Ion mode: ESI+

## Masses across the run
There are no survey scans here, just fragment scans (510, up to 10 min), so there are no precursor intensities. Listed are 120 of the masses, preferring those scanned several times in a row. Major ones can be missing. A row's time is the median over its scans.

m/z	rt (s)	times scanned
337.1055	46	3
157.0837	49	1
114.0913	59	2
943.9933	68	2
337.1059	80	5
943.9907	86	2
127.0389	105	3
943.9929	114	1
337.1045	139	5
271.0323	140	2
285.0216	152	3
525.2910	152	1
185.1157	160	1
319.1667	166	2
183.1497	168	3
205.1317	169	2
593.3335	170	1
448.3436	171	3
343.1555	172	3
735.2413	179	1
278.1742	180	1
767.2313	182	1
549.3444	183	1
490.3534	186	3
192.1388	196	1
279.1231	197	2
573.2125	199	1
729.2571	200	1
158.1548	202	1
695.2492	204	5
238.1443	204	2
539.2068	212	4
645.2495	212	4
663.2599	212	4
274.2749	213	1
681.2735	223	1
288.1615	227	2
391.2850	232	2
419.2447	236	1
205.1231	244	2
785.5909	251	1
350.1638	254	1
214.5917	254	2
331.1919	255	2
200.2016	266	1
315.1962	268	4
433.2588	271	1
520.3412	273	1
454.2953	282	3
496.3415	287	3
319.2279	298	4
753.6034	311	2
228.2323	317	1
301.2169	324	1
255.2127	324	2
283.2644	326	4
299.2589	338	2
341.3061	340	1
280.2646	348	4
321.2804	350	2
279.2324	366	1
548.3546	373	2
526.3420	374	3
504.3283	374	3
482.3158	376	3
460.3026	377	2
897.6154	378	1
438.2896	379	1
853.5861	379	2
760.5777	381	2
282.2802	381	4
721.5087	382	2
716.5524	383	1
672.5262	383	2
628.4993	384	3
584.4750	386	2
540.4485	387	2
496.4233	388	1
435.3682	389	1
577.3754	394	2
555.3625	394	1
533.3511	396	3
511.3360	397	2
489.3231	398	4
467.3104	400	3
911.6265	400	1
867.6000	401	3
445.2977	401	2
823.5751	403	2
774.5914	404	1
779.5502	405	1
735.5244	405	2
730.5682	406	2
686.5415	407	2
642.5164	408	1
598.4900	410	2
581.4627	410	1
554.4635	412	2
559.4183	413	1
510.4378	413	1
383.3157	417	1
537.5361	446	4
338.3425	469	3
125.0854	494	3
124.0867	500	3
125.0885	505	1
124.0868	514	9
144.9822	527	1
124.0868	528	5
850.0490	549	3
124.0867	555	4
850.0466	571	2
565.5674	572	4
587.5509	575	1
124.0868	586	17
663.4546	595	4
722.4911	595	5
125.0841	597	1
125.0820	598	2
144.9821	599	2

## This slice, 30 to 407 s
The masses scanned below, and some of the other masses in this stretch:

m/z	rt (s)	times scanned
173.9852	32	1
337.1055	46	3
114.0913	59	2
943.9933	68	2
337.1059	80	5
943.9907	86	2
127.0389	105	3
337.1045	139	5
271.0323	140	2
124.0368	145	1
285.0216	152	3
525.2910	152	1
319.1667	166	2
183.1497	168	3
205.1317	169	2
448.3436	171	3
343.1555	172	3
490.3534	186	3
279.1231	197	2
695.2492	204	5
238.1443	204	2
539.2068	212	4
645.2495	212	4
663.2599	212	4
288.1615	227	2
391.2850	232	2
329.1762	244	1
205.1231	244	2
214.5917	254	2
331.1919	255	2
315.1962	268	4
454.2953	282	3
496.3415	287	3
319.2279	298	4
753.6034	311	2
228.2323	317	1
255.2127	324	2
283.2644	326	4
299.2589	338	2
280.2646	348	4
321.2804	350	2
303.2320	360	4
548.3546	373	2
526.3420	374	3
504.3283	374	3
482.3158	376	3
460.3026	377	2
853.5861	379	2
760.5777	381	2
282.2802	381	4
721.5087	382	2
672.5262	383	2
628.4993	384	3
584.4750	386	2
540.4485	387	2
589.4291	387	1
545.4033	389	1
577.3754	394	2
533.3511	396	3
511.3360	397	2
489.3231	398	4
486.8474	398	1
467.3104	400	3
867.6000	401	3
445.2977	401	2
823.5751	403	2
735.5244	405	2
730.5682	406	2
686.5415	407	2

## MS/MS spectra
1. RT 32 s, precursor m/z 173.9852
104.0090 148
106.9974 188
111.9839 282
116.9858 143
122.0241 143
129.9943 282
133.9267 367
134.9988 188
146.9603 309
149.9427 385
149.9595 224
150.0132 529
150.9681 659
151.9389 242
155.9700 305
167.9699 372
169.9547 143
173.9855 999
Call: Losses from the precursor: CO2 to 129.9943. No confident formula. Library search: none.

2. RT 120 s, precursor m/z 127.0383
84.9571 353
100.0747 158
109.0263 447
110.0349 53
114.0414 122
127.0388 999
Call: Ion formula probably C6H7O3+. This scan alone may not settle the call.

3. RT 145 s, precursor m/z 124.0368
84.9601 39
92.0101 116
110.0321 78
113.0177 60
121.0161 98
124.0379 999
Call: Ion formula probably C4H7NNaO2+.

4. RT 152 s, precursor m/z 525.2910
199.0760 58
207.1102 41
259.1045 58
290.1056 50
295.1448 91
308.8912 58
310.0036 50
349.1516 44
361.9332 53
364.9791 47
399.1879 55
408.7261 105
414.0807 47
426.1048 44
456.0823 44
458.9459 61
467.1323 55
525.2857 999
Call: Ion formula probably C22H46NaO12+. Another ion of the same compound would help confirm this.

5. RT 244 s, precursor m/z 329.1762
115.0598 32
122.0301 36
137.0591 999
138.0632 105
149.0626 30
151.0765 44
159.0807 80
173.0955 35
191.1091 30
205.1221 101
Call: Likely formula C20H24O4 ([M+H]+, ion C20H25O4+). This scan alone may not settle the call.
Ranked candidates for C20H24O4 [M+H]+:
Guaiacin, COc1cc(C2c3cc(O)c(OC)cc3CC(C)C2C)ccc1O 10%
COc1cc(CC(C)C(C)Cc2ccc3c(c2)OCO3)ccc1O 3%
none of these 87%
Peak formulas, by exact mass:
205.1221 = C13H17O2+
159.0807 = C11H11O+
137.0591 = C8H9O2+

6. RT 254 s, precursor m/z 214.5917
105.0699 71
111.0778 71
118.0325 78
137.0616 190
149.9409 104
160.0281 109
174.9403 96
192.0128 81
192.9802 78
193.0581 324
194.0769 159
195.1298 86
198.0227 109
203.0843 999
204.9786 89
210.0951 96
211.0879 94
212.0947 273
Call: No confident formula. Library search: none.

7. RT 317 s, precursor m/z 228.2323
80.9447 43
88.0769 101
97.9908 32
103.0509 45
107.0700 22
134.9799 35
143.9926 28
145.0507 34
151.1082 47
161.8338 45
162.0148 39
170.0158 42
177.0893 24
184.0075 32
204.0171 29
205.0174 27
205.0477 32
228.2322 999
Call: Ion formula probably C14H30NO+.

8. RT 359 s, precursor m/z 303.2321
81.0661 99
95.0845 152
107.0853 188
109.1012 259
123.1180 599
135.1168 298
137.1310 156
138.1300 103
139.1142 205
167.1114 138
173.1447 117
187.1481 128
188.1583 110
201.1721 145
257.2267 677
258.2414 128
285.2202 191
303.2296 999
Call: Composition C20H31O2+; not identified further.

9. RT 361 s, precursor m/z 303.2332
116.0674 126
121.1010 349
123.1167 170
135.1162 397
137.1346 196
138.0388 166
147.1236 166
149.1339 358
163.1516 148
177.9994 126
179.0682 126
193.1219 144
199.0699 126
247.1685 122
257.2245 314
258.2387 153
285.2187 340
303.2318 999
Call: Composition C20H31O2+; not identified further.

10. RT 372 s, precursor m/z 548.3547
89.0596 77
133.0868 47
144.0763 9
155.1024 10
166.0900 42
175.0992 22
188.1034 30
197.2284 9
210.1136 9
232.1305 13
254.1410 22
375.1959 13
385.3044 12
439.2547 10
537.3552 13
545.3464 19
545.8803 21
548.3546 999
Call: Low-mass fragments fit 89.0596 C4H9O2+. No confident formula. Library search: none.

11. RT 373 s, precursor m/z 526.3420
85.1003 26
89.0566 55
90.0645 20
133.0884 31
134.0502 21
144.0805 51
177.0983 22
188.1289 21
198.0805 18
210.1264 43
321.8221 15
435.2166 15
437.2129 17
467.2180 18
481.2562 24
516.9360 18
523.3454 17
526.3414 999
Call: Low-mass fragments fit 144.0805 C10H10N+, 85.1003 C6H13+. No confident formula. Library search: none.

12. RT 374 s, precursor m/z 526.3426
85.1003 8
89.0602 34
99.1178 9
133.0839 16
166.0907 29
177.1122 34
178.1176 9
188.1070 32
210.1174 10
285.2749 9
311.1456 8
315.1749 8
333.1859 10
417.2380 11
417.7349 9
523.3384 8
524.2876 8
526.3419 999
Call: Low-mass fragments fit 99.1178 C7H15+, 89.0602 C4H9O2+, 85.1003 C6H13+. No confident formula. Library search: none.

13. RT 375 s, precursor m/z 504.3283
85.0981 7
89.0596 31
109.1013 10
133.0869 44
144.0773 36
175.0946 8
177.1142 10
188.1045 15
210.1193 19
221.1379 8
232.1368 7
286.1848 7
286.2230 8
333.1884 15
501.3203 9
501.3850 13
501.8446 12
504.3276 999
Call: Low-mass fragments fit 109.1013 C8H13+, 89.0596 C4H9O2+. No confident formula. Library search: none.

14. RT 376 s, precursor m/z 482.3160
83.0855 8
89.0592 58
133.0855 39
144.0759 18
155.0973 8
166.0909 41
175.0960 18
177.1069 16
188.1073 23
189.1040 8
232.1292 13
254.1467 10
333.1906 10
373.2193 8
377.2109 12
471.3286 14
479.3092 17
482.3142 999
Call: Low-mass fragments fit 144.0759 C5H10N3O2+, 89.0592 C4H9O2+, 83.0855 C6H11+. No confident formula. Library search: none.

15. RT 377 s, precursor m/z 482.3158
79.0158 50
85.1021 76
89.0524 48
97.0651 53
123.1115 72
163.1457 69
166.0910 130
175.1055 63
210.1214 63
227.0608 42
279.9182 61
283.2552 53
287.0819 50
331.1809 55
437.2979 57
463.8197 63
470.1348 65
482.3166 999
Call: Low-mass fragments fit 97.0651 C6H9O+, 85.1021 C6H13+. No confident formula. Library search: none.

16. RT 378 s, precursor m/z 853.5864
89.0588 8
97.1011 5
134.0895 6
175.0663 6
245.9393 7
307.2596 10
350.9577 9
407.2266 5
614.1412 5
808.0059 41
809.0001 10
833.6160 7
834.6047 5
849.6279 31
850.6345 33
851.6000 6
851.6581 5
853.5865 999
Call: Low-mass fragments fit 97.1011 C7H13+, 89.0588 C4H9O2+. No confident formula. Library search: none.

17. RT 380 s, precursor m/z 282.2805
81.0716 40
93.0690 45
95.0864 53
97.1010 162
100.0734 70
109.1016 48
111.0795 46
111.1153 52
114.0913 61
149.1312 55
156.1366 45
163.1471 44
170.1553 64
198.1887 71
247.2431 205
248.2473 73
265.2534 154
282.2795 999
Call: A weak lead: FA 18:1 amide, C18H35NO, [M+H]+.
Peak formulas, by exact mass:
282.2795 = C18H36NO+ (precursor)
265.2534 = C18H33O+ (NH3 lost)
247.2431 = C18H31+ (H2O + NH3 lost)
149.1312 = C11H17+
114.0913 = C6H12NO+
111.0795 = C7H11O+
109.1016 = C8H13+
97.1010 = C7H13+
95.0864 = C7H11+
93.0690 = C7H9+

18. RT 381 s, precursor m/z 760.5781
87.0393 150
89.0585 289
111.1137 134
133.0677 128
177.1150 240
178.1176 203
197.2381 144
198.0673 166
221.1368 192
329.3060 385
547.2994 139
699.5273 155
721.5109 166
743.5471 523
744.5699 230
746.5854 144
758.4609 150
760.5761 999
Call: Ion formula probably C38H82NO13+.

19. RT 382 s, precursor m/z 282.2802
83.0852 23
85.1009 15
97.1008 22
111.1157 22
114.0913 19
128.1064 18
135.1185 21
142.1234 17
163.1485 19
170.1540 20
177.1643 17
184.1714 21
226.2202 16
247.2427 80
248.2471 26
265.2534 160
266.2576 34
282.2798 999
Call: A weak lead: FA 18:1 amide, C18H35NO, [M+H]+.
Peak formulas, by exact mass:
282.2798 = C18H36NO+ (precursor)
265.2534 = C18H33O+ (NH3 lost)
247.2427 = C18H31+ (H2O + NH3 lost)
170.1540 = C10H20NO+
142.1234 = C8H16NO+
128.1064 = C7H14NO+
114.0913 = C6H12NO+
111.1157 = C8H15+
97.1008 = C7H13+
85.1009 = C6H13+
83.0852 = C6H11+

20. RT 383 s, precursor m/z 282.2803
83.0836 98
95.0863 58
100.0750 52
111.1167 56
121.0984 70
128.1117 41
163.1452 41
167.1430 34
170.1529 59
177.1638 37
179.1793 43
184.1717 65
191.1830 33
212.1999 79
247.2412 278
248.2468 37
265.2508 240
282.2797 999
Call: Probably FA 18:1 amide, C18H35NO, as [M+H]+.
Peak formulas, by exact mass:
282.2797 = C18H36NO+ (precursor)
265.2508 = C18H33O+ (NH3 lost)
247.2412 = C18H31+ (H2O + NH3 lost)
212.1999 = C13H26NO+ (C5H10 lost)
179.1793 = C13H23+
170.1529 = C10H20NO+
167.1430 = C11H19O+
111.1167 = C8H15+
100.0750 = C5H10NO+
95.0863 = C7H11+

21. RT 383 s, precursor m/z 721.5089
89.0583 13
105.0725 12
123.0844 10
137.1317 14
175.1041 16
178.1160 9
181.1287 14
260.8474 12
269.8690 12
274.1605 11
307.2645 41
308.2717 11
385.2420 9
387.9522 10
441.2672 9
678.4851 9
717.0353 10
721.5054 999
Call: Ion formula probably C36H74NaO12+. Another ion of the same compound would help confirm this.

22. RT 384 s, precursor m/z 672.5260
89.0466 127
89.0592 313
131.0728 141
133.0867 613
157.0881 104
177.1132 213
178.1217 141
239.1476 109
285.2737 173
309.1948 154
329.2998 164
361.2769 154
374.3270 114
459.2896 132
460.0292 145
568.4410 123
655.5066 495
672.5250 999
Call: Ion formula probably C34H74NO11+.

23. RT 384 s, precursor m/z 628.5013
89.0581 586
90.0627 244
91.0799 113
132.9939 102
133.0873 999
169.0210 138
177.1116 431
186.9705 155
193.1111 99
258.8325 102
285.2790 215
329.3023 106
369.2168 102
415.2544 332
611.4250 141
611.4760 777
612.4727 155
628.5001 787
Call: Ion formula probably C32H70NO10+. This scan alone may not settle the call.

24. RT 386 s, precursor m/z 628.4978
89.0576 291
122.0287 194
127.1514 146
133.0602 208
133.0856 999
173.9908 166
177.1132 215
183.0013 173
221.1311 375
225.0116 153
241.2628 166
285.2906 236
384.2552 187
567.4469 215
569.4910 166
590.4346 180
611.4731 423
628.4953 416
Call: Ion formula probably C32H70NO10+.

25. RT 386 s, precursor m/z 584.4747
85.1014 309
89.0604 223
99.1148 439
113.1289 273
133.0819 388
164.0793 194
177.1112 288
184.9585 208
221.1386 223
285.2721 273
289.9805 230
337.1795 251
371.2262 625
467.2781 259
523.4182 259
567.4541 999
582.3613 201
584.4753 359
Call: Likely formula C30H62O9 ([M+NH4]+, ion C30H66NO9+).

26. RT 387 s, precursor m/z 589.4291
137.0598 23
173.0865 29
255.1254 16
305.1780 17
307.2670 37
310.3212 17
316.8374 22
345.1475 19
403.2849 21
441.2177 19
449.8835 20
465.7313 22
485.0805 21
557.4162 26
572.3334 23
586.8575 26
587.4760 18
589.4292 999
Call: Appears at about the same time as scan 25, and the two masses fit one molecule, C30H62O9, as [M+NH4]+ there and [M+Na]+ here. So this ion is probably C30H62NaO9+.

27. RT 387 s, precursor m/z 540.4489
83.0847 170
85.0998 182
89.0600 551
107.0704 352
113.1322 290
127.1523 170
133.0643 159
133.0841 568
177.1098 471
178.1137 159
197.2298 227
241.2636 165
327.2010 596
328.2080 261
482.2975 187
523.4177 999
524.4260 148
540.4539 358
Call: Ion formula probably C28H62NO8+.

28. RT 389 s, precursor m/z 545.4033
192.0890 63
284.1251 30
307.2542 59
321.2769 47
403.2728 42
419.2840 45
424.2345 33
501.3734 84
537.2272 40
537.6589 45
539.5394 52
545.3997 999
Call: Ion formula probably C28H58NaO8+. Another ion of the same compound would help confirm this.

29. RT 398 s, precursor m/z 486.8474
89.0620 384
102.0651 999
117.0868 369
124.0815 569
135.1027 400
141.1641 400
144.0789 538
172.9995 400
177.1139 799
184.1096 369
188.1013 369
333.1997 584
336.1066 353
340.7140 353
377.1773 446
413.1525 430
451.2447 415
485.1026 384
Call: Low-mass fragments fit 141.1641 C10H21+, 102.0651 C3H8N3O+. No confident formula. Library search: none.

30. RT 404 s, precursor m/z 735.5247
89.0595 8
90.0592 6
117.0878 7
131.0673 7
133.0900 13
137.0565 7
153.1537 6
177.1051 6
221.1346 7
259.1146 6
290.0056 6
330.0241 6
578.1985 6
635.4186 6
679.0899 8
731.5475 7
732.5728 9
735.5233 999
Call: Ion formula probably C37H76NaO12+. Another ion of the same compound would help confirm this.

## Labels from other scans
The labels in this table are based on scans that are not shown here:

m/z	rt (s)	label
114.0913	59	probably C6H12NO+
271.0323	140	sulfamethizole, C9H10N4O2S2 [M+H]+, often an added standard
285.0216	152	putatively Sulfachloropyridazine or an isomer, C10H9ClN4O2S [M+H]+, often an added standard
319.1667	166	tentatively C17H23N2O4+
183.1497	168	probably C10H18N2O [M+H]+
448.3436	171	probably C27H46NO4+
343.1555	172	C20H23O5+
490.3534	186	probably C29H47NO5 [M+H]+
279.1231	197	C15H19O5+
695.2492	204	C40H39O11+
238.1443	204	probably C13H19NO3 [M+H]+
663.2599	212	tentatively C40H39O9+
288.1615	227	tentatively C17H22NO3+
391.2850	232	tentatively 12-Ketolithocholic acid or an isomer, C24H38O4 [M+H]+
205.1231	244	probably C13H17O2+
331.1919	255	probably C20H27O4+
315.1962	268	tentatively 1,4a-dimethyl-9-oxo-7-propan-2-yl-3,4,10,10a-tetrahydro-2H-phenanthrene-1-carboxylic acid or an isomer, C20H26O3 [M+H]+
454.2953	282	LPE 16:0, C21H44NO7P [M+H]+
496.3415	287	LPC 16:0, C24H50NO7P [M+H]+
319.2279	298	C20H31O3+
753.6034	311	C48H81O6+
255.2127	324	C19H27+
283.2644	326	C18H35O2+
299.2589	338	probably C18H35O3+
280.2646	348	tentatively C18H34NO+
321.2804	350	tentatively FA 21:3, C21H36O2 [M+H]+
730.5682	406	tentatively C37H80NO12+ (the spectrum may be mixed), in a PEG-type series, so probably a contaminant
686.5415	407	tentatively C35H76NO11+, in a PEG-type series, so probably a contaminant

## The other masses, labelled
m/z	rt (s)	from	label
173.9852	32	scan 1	unknown
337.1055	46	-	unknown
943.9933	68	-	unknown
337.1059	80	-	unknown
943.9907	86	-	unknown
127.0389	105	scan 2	tentatively C6H7O3+
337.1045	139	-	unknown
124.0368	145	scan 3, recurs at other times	tentatively C4H7NNaO2+ (perhaps background, or a peak's tail)
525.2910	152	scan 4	tentatively C22H46NaO12+
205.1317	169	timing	probably [M+Na]+ of the molecule that gives 183.1497 (C10H18N2O)
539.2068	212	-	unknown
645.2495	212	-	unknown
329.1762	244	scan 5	probably C20H24O4 [M+H]+
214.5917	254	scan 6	unknown
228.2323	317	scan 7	tentatively C14H30NO+
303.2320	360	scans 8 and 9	probably C20H31O2+
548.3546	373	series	probably an ethoxylated polymer, in a series with steps of C2H4O
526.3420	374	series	probably an ethoxylated polymer, in a series with steps of C2H4O
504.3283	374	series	probably an ethoxylated polymer, in a series with steps of C2H4O
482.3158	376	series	probably an ethoxylated polymer, in a series with steps of C2H4O
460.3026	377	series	probably an ethoxylated polymer, in a series with steps of C2H4O
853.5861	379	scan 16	unknown
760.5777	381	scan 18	tentatively C38H82NO13+, in a PEG-type series, so probably a contaminant
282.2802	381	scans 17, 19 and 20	likely FA 18:1 amide, C18H35NO [M+H]+, usually a lab contaminant
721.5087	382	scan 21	tentatively C36H74NaO12+
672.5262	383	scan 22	tentatively C34H74NO11+, in a PEG-type series, so probably a contaminant
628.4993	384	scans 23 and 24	tentatively C32H70NO10+, in a PEG-type series, so probably a contaminant
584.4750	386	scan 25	probably C30H62O9 [M+NH4]+, in a PEG-type series, so probably a contaminant
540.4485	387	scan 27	tentatively C28H62NO8+, in a PEG-type series, so probably a contaminant
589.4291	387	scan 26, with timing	probably [M+Na]+ of the molecule that gives 584.4750 (C30H62O9), in a PEG-type series, so probably a contaminant
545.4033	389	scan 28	tentatively C28H58NaO8+
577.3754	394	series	probably an ethoxylated polymer, in a series with steps of C2H4O
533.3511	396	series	probably an ethoxylated polymer, in a series with steps of C2H4O
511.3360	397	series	probably an ethoxylated polymer, in a series with steps of C2H4O
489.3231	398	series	probably an ethoxylated polymer, in a series with steps of C2H4O
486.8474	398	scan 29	unknown
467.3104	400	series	probably an ethoxylated polymer, in a series with steps of C2H4O
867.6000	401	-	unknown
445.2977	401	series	probably an ethoxylated polymer, in a series with steps of C2H4O
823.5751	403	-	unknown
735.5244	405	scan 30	tentatively C37H76NaO12+

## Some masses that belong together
- At 168 s, 2 masses probably come from one molecule, C10H18N2O: 183.1497 [M+H]+ and 205.1317 [M+Na]+.
- At 386 s, 2 masses probably come from one molecule, C30H62O9, in a PEG-type series, so probably a contaminant: 584.4750 [M+NH4]+ and 589.4291 [M+Na]+.